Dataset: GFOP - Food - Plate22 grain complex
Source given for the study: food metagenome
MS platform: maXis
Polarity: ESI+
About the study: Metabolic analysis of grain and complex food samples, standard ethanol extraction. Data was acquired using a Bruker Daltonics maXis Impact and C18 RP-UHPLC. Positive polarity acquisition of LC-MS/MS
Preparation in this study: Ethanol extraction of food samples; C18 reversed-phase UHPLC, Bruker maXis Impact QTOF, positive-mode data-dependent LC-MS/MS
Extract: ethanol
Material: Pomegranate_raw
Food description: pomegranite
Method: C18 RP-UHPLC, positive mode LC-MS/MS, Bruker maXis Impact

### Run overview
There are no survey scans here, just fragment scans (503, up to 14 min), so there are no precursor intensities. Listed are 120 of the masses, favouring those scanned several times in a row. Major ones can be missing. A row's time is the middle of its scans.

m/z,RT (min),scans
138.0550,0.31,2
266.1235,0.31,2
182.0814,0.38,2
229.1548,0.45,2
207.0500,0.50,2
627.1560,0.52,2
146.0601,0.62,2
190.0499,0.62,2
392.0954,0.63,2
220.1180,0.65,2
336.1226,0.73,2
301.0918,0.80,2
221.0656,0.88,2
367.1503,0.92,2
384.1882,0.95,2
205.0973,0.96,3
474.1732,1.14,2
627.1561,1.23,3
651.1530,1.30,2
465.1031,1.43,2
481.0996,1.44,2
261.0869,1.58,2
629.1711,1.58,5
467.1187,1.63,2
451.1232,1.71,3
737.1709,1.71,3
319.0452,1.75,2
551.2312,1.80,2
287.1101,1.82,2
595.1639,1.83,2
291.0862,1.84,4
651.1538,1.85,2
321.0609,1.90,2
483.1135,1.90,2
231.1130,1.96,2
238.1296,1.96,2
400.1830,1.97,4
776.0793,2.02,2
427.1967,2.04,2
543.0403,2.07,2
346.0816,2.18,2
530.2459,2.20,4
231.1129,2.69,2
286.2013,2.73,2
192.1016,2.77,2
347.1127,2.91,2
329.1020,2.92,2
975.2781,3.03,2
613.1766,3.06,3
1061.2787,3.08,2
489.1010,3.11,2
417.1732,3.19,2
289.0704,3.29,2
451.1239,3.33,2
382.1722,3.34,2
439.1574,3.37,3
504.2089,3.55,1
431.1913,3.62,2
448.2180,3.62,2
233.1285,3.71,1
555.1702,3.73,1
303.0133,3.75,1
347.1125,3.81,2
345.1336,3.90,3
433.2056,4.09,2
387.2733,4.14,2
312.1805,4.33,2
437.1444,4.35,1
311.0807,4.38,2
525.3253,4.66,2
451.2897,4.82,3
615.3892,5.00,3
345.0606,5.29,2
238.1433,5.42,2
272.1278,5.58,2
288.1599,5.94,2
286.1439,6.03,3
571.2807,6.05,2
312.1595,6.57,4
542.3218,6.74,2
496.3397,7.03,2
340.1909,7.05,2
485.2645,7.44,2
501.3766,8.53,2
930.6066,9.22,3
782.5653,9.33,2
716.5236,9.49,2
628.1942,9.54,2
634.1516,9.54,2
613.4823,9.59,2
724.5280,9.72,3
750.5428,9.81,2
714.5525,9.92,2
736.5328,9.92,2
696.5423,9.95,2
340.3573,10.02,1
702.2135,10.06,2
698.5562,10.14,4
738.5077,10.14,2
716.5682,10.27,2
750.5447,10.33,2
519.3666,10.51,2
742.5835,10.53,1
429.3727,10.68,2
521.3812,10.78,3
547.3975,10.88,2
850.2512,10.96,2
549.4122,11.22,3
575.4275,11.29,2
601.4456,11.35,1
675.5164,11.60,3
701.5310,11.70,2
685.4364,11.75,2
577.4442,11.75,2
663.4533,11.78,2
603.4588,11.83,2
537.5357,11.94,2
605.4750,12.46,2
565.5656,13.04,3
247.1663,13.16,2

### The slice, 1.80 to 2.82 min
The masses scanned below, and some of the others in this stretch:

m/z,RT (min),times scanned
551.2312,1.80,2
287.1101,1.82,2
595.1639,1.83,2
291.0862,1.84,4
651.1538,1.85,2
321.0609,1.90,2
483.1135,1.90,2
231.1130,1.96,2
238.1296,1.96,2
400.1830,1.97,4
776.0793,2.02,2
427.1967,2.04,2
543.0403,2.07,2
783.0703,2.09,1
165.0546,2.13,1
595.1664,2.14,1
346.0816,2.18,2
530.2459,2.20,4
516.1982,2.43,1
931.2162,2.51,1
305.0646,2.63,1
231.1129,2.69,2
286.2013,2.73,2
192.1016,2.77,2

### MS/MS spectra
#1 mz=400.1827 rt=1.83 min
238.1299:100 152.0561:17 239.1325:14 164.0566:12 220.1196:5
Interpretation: Tentative composition C16H26N5O7+. (p = 0.69).
Peak formulas, by exact mass:
  238.1299 C10H16N5O2+
  220.1196 C10H14N5O+
  164.0566 C6H6N5O+

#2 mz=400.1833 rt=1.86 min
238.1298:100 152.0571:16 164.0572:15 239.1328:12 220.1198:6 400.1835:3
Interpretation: Tentative composition C16H26N5O7+. (p = 0.69).
Peak formulas, by exact mass:
  400.1835 C16H26N5O7+ (precursor)
  238.1298 C10H16N5O2+
  220.1198 C10H14N5O+
  164.0572 C6H6N5O+
  152.0571 C5H6N5O+

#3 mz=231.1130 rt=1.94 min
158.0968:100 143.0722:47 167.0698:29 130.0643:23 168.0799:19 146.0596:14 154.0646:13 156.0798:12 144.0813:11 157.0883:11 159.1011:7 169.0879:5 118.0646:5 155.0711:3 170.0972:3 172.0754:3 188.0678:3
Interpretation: [M+H]+, C13H14N2O2, CC1NC(C(=O)O)Cc2c1[nH]c1ccccc21, Tetrahydroharman-3-carboxylic acid [level 2]. (Alkaloids and derivatives > Harmala alkaloids).
Peak formulas, by exact mass:
  170.0972 C12H12N+ (CH3NO2 lost)
  158.0968 C11H12N+ (C2H3NO2 lost)
  157.0883 C11H11N+•
  154.0646 C11H8N+ (C2H7NO2 lost)
  146.0596 C9H8NO+ (C4H7NO lost)
  144.0813 C10H10N+ (C3H5NO2 lost)
  143.0722 C10H9N+•
  130.0643 C9H8N+ indolylmethyl (quinolinium)
  118.0646 C8H8N+

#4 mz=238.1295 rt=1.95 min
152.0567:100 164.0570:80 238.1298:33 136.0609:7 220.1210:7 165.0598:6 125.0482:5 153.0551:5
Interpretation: Likely formula C10H15N5O2 ([M+H]+, ion C10H16N5O2+). (p = 0.99). Class: Imidazopyrimidines.
Peak formulas, by exact mass:
  238.1298 C10H16N5O2+ (precursor)
  164.0570 C6H6N5O+ (C4H10O lost)
  152.0567 C5H6N5O+ (C5H10O lost)

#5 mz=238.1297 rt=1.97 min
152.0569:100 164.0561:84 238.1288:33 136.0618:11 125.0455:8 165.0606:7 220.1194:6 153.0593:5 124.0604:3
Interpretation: Likely formula C10H15N5O2 ([M+H]+, ion C10H16N5O2+). (p = 0.99). Class: Imidazopyrimidines.
Peak formulas, by exact mass:
  238.1288 C10H16N5O2+ (precursor)
  220.1194 C10H14N5O+ (H2O lost)
  164.0561 C6H6N5O+ (C4H10O lost)
  152.0569 C5H6N5O+ (C5H10O lost)
  136.0618 C5H6N5+
  125.0455 C4H5N4O+

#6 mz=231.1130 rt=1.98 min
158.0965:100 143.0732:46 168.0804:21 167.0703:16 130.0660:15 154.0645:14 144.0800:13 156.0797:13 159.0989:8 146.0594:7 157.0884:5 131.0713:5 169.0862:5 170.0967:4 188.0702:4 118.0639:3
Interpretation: [M+H]+ of Tetrahydroharman-3-carboxylic acid (C13H14N2O2); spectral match. CC1NC(C(=O)O)Cc2c1[nH]c1ccccc21. Class: Alkaloids and derivatives / Harmala alkaloids.
Peak formulas, by exact mass:
  188.0702 C11H10NO2+ (C2H5N lost)
  170.0967 C12H12N+ (CH3NO2 lost)
  168.0804 C12H10N+ (CH5NO2 lost)
  158.0965 C11H12N+ (C2H3NO2 lost)
  154.0645 C11H8N+ (C2H7NO2 lost)
  146.0594 C9H8NO+ (C4H7NO lost)
  144.0800 C10H10N+ (C3H5NO2 lost)
  143.0732 C10H9N+•
  130.0660 C9H8N+ indolylmethyl (quinolinium)

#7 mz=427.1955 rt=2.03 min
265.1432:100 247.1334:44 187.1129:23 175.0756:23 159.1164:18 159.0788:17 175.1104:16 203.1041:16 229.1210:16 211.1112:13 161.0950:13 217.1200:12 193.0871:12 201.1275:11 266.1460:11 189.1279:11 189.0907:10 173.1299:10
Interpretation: Likely formula C21H30O9 ([M+H]+, ion C21H31O9+). (p = 0.92).
Peak formulas, by exact mass:
  265.1432 C15H21O4+
  247.1334 C15H19O3+
  211.1112 C15H15O+
  201.1275 C14H17O+
  193.0871 C11H13O3+
  189.1279 C13H17O+
  189.0907 C12H13O2+
  187.1129 C13H15O+
  175.0756 C11H11O2+
  159.1164 C12H15+

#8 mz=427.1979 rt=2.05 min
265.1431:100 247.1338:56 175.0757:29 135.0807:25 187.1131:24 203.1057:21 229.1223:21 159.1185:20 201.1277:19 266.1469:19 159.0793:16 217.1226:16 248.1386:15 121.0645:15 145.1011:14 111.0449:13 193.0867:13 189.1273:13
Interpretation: Likely formula C21H30O9 ([M+H]+, ion C21H31O9+). (p = 0.92).
Peak formulas, by exact mass:
  265.1431 C15H21O4+
  247.1338 C15H19O3+
  229.1223 C15H17O2+
  217.1226 C14H17O2+
  201.1277 C14H17O+
  193.0867 C11H13O3+
  189.1273 C13H17O+
  175.0757 C11H11O2+
  145.1011 C11H13+
  135.0807 C9H11O+
  121.0645 C8H9O+
  111.0449 C6H7O2+

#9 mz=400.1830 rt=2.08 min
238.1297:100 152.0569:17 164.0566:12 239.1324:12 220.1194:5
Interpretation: Tentative composition C16H26N5O7+. (p = 0.69).
Peak formulas, by exact mass:
  238.1297 C10H16N5O2+
  220.1194 C10H14N5O+
  164.0566 C6H6N5O+
  152.0569 C5H6N5O+

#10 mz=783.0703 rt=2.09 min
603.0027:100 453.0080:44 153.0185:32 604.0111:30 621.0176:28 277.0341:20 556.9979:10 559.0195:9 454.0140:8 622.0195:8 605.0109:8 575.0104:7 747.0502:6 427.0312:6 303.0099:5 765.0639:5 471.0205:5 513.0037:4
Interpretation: Tentative composition C34H23O22+. (p = 0.55). Class: Tannins.
Peak formulas, by exact mass:
  747.0502 C34H19O20+ (2 H2O lost)
  559.0195 C20H15O19+
  471.0205 C21H11O13+
  427.0312 C20H11O11+
  277.0341 C13H9O7+
  153.0185 C7H5O4+

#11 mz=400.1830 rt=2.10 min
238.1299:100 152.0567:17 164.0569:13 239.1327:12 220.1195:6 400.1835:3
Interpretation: Tentative composition C16H26N5O7+. (p = 0.69).
Peak formulas, by exact mass:
  400.1835 C16H26N5O7+ (precursor)
  238.1299 C10H16N5O2+
  220.1195 C10H14N5O+
  164.0569 C6H6N5O+
  152.0567 C5H6N5O+

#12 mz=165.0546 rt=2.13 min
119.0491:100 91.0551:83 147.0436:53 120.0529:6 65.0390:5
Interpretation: Ion formula C9H9O3+; adduct and structure open. (p = 1.00). Class: Cinnamic acids and derivatives.
Peak formulas, by exact mass:
  147.0436 C9H7O2+ (H2O lost)
  119.0491 C8H7O+ (CH2O2 lost)
  91.0551 C7H7+ (C2H2O3 lost)
  65.0390 C5H5+

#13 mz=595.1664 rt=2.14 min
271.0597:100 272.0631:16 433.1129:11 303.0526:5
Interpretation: Ion formula C27H31O15+; adduct and structure open. (p = 1.00). Class: Flavonoids.
Peak formulas, by exact mass:
  433.1129 C21H21O10+
  271.0597 C15H11O5+
Structure candidates for C27H31O15 [M]+, most likely first:
  Pelargonidin-3,5-di-beta-D-glucoside, OCC1OC(Oc2cc3c(OC4OC(CO)C(O)C(O)C4O)cc(O)cc3[o+]c2-c2ccc(O)cc2)C(O)C(O)C1O, p=0.10
  something else, p=0.90

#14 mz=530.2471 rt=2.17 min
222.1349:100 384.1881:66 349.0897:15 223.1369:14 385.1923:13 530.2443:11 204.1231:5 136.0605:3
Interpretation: Likely formula C22H35N5O10 ([M+H]+, ion C22H36N5O10+). (p = 0.98). Class: Fatty Acyls.
Peak formulas, by exact mass:
  530.2443 C22H36N5O10+ (precursor)
  384.1881 C16H26N5O6+
  222.1349 C10H16N5O+
  204.1231 C9H18NO4+
Structure candidates for C22H35N5O10 [M+H]+, most likely first:
  CC(CCNc1ncnc2[nH]cnc12)COC1OC(COC2OC(C)C(O)C(O)C2O)C(O)C(O)C1O (in silico), p=0.10
  something else, p=0.90

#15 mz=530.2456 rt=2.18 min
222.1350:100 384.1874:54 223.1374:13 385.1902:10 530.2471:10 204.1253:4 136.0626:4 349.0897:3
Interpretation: Likely formula C22H35N5O10 ([M+H]+, ion C22H36N5O10+). (p = 0.99). Class: Fatty Acyls.
Peak formulas, by exact mass:
  530.2471 C22H36N5O10+ (precursor)
  222.1350 C10H16N5O+
  204.1253 C10H14N5+
Structure candidates for C22H35N5O10 [M+H]+, most likely first:
  CC(CCNc1ncnc2[nH]cnc12)COC1OC(COC2OC(C)C(O)C(O)C2O)C(O)C(O)C1O (in silico), p=0.10
  something else, p=0.90

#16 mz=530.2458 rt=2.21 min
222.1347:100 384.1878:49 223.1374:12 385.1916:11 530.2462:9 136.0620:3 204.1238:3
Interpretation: Likely formula C22H35N5O10 ([M+H]+, ion C22H36N5O10+). (p = 0.99). Class: Fatty Acyls.
Peak formulas, by exact mass:
  530.2462 C22H36N5O10+ (precursor)
  384.1878 C16H26N5O6+
Structure candidates for C22H35N5O10 [M+H]+, most likely first:
  CC(CCNc1ncnc2[nH]cnc12)COC1OC(COC2OC(C)C(O)C(O)C2O)C(O)C(O)C1O (in silico), p=0.10
  something else, p=0.90

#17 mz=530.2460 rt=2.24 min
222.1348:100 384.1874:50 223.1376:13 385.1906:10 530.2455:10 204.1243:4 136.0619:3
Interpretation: Likely formula C22H35N5O10 ([M+H]+, ion C22H36N5O10+). (p = 0.99). Class: Fatty Acyls.
Peak formulas, by exact mass:
  530.2455 C22H36N5O10+ (precursor)
  222.1348 C10H16N5O+
  204.1243 C10H14N5+
Structure candidates for C22H35N5O10 [M+H]+, most likely first:
  CC(CCNc1ncnc2[nH]cnc12)COC1OC(COC2OC(C)C(O)C(O)C2O)C(O)C(O)C1O (in silico), p=0.10
  something else, p=0.90

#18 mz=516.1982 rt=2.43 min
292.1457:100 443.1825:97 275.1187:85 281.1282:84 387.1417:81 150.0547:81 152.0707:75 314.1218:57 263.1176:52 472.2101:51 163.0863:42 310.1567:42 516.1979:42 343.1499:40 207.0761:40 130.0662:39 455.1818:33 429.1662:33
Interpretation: Likely formula C25H29N3O9 ([M+H]+, ion C25H30N3O9+). (p = 0.85).
Peak formulas, by exact mass:
  516.1979 C25H30N3O9+ (precursor)
  472.2101 C24H30N3O7+ (CO2 lost)
  455.1818 C24H27N2O7+ (CH3NO2 lost)
  443.1825 C23H27N2O7+ (C2H3NO2 lost)
  429.1662 C22H25N2O7+ (C3H5NO2 lost)
  387.1417 C16H23N2O9+
  343.1499 C15H23N2O7+
  310.1567 C20H22O3+•
  281.1282 C17H17N2O2+
  275.1187 C18H15N2O+
  263.1176 C17H15N2O+
  207.0761 C10H11N2O3+
  163.0863 C9H11N2O+
  152.0707 C8H10NO2+
  150.0547 C8H8NO2+
  130.0662 C9H8N+
Structure candidates for C25H29N3O9 [M+H]+, most likely first:
  Cc1ncc(COC2OC(CO)C(O)C(O)C2O)c(C2NC(C(=O)O)Cc3c2[nH]c2ccccc32)c1O (in silico), p=0.21
  something else, p=0.79

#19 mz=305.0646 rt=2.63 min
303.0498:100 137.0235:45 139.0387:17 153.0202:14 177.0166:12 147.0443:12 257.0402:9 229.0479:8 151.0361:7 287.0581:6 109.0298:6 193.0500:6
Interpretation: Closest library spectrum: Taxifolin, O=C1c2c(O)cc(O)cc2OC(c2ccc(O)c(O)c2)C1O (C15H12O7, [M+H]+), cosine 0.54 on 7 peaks; too weak to name it.

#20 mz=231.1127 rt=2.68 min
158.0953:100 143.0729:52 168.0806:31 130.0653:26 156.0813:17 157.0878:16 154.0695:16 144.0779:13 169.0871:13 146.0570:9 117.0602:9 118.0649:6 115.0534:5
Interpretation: Neutral formula C13H14N2O2 ([M+H]+); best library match Tetrahydroharman-3-carboxylic acid, SMILES CC1NC(C(=O)O)Cc2c1[nH]c1ccccc21. A positional isomer or stereoisomer could give the same spectrum. Belongs to Harmala alkaloids.
Peak formulas, by exact mass:
  168.0806 C12H10N+ (CH5NO2 lost)
  157.0878 C11H11N+•
  156.0813 C11H10N+ (C2H5NO2 lost)
  143.0729 C10H9N+•
  130.0653 C9H8N+ indolylmethyl (quinolinium)
  118.0649 C8H8N+

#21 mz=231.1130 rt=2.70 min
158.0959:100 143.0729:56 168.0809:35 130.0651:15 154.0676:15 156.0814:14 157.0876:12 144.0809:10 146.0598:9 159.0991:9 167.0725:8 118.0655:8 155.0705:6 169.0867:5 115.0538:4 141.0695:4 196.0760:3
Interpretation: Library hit: Tetrahydroharman-3-carboxylic acid; C13H14N2O2; [M+H]+; CC1NC(C(=O)O)Cc2c1[nH]c1ccccc21. (Alkaloids and derivatives > Harmala alkaloids).
Peak formulas, by exact mass:
  168.0809 C12H10N+ (CH5NO2 lost)
  158.0959 C11H12N+ (C2H3NO2 lost)
  156.0814 C11H10N+ (C2H5NO2 lost)
  146.0598 C9H8NO+ (C4H7NO lost)
  144.0809 C10H10N+ (C3H5NO2 lost)
  143.0729 C10H9N+•
  141.0695 C11H9+ (C2H6N2O2 lost)
  130.0651 C9H8N+ indolylmethyl (quinolinium)
  118.0655 C8H8N+
  115.0538 C9H7+

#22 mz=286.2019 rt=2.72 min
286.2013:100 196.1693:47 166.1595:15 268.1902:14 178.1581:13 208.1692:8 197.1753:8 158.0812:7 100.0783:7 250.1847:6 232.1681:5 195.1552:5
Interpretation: Ion formula C15H28NO4+; adduct and structure open. (p = 0.98).
Peak formulas, by exact mass:
  286.2013 C15H28NO4+ (precursor)
  268.1902 C15H26NO3+ (H2O lost)
  208.1692 C13H22NO+ (C2H6O3 lost)
  196.1693 C12H22NO+ (C3H6O3 lost)
  166.1595 C11H20N+
  158.0812 C7H12NO3+

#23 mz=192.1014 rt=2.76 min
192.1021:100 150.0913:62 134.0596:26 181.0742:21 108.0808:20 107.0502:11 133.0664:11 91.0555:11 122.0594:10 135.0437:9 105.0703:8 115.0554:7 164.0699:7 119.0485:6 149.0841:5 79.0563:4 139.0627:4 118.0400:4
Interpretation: Ion formula C11H14NO2+; adduct and structure open. (p = 1.00). Class: Pyridines and derivatives.
Peak formulas, by exact mass:
  192.1021 C11H14NO2+ (precursor)
  164.0699 C9H10NO2+ (C2H4 lost)
  150.0913 C9H12NO+ (C2H2O lost)
  135.0437 C8H7O2+ (C3H7N lost)
  134.0596 C8H8NO+ (C3H6O lost)
  122.0594 C7H8NO+ (C4H6O lost)
  119.0485 C8H7O+ (C3H7NO lost)
  108.0808 C7H10N+ (C4H4O2 lost)
  107.0502 C7H7O+ (C4H7NO lost)
  105.0703 C8H9+ (C3H5NO2 lost)

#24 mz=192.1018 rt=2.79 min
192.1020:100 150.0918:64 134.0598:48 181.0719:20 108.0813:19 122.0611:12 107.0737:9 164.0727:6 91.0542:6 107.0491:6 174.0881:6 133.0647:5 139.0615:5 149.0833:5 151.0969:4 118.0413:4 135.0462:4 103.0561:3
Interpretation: Ion formula C11H14NO2+; adduct and structure open. (p = 1.00). Class: Pyridines and derivatives.
Peak formulas, by exact mass:
  192.1020 C11H14NO2+ (precursor)
  150.0918 C9H12NO+ (C2H2O lost)
  134.0598 C8H8NO+ (C3H6O lost)
  133.0647 C9H9O+ (C2H5NO lost)
  122.0611 C7H8NO+ (C4H6O lost)
  108.0813 C7H10N+ (C4H4O2 lost)
  107.0737 C7H9N+•
  107.0491 C7H7O+ (C4H7NO lost)
  91.0542 C7H7+

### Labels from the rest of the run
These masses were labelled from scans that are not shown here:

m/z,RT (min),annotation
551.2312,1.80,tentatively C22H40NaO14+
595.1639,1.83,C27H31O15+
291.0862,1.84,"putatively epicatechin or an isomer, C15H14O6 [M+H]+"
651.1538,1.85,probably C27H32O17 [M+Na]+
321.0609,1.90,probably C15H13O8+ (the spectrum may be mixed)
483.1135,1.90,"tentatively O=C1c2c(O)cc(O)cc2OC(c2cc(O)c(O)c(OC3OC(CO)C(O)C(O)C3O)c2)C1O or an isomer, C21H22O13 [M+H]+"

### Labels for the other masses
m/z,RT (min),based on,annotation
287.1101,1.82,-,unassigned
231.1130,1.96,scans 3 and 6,"putatively Tetrahydroharman-3-carboxylic acid, C13H14N2O2 [M+H]+"
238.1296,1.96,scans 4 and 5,probably C10H15N5O2 [M+H]+
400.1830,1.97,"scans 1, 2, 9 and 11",tentatively C16H26N5O7+
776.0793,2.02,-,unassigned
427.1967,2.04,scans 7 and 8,probably C21H30O9 [M+H]+
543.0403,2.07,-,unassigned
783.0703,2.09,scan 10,tentatively C34H23O22+
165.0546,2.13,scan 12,C9H9O3+
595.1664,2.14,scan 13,C27H31O15+
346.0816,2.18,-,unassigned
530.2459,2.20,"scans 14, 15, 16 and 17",probably C22H35N5O10 [M+H]+
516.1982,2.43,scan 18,probably C25H29N3O9 [M+H]+
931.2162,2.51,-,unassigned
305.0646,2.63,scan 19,unassigned
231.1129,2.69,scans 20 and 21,"putatively Tetrahydroharman-3-carboxylic acid, C13H14N2O2 [M+H]+"
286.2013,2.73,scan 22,C15H28NO4+
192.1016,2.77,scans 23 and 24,C11H14NO2+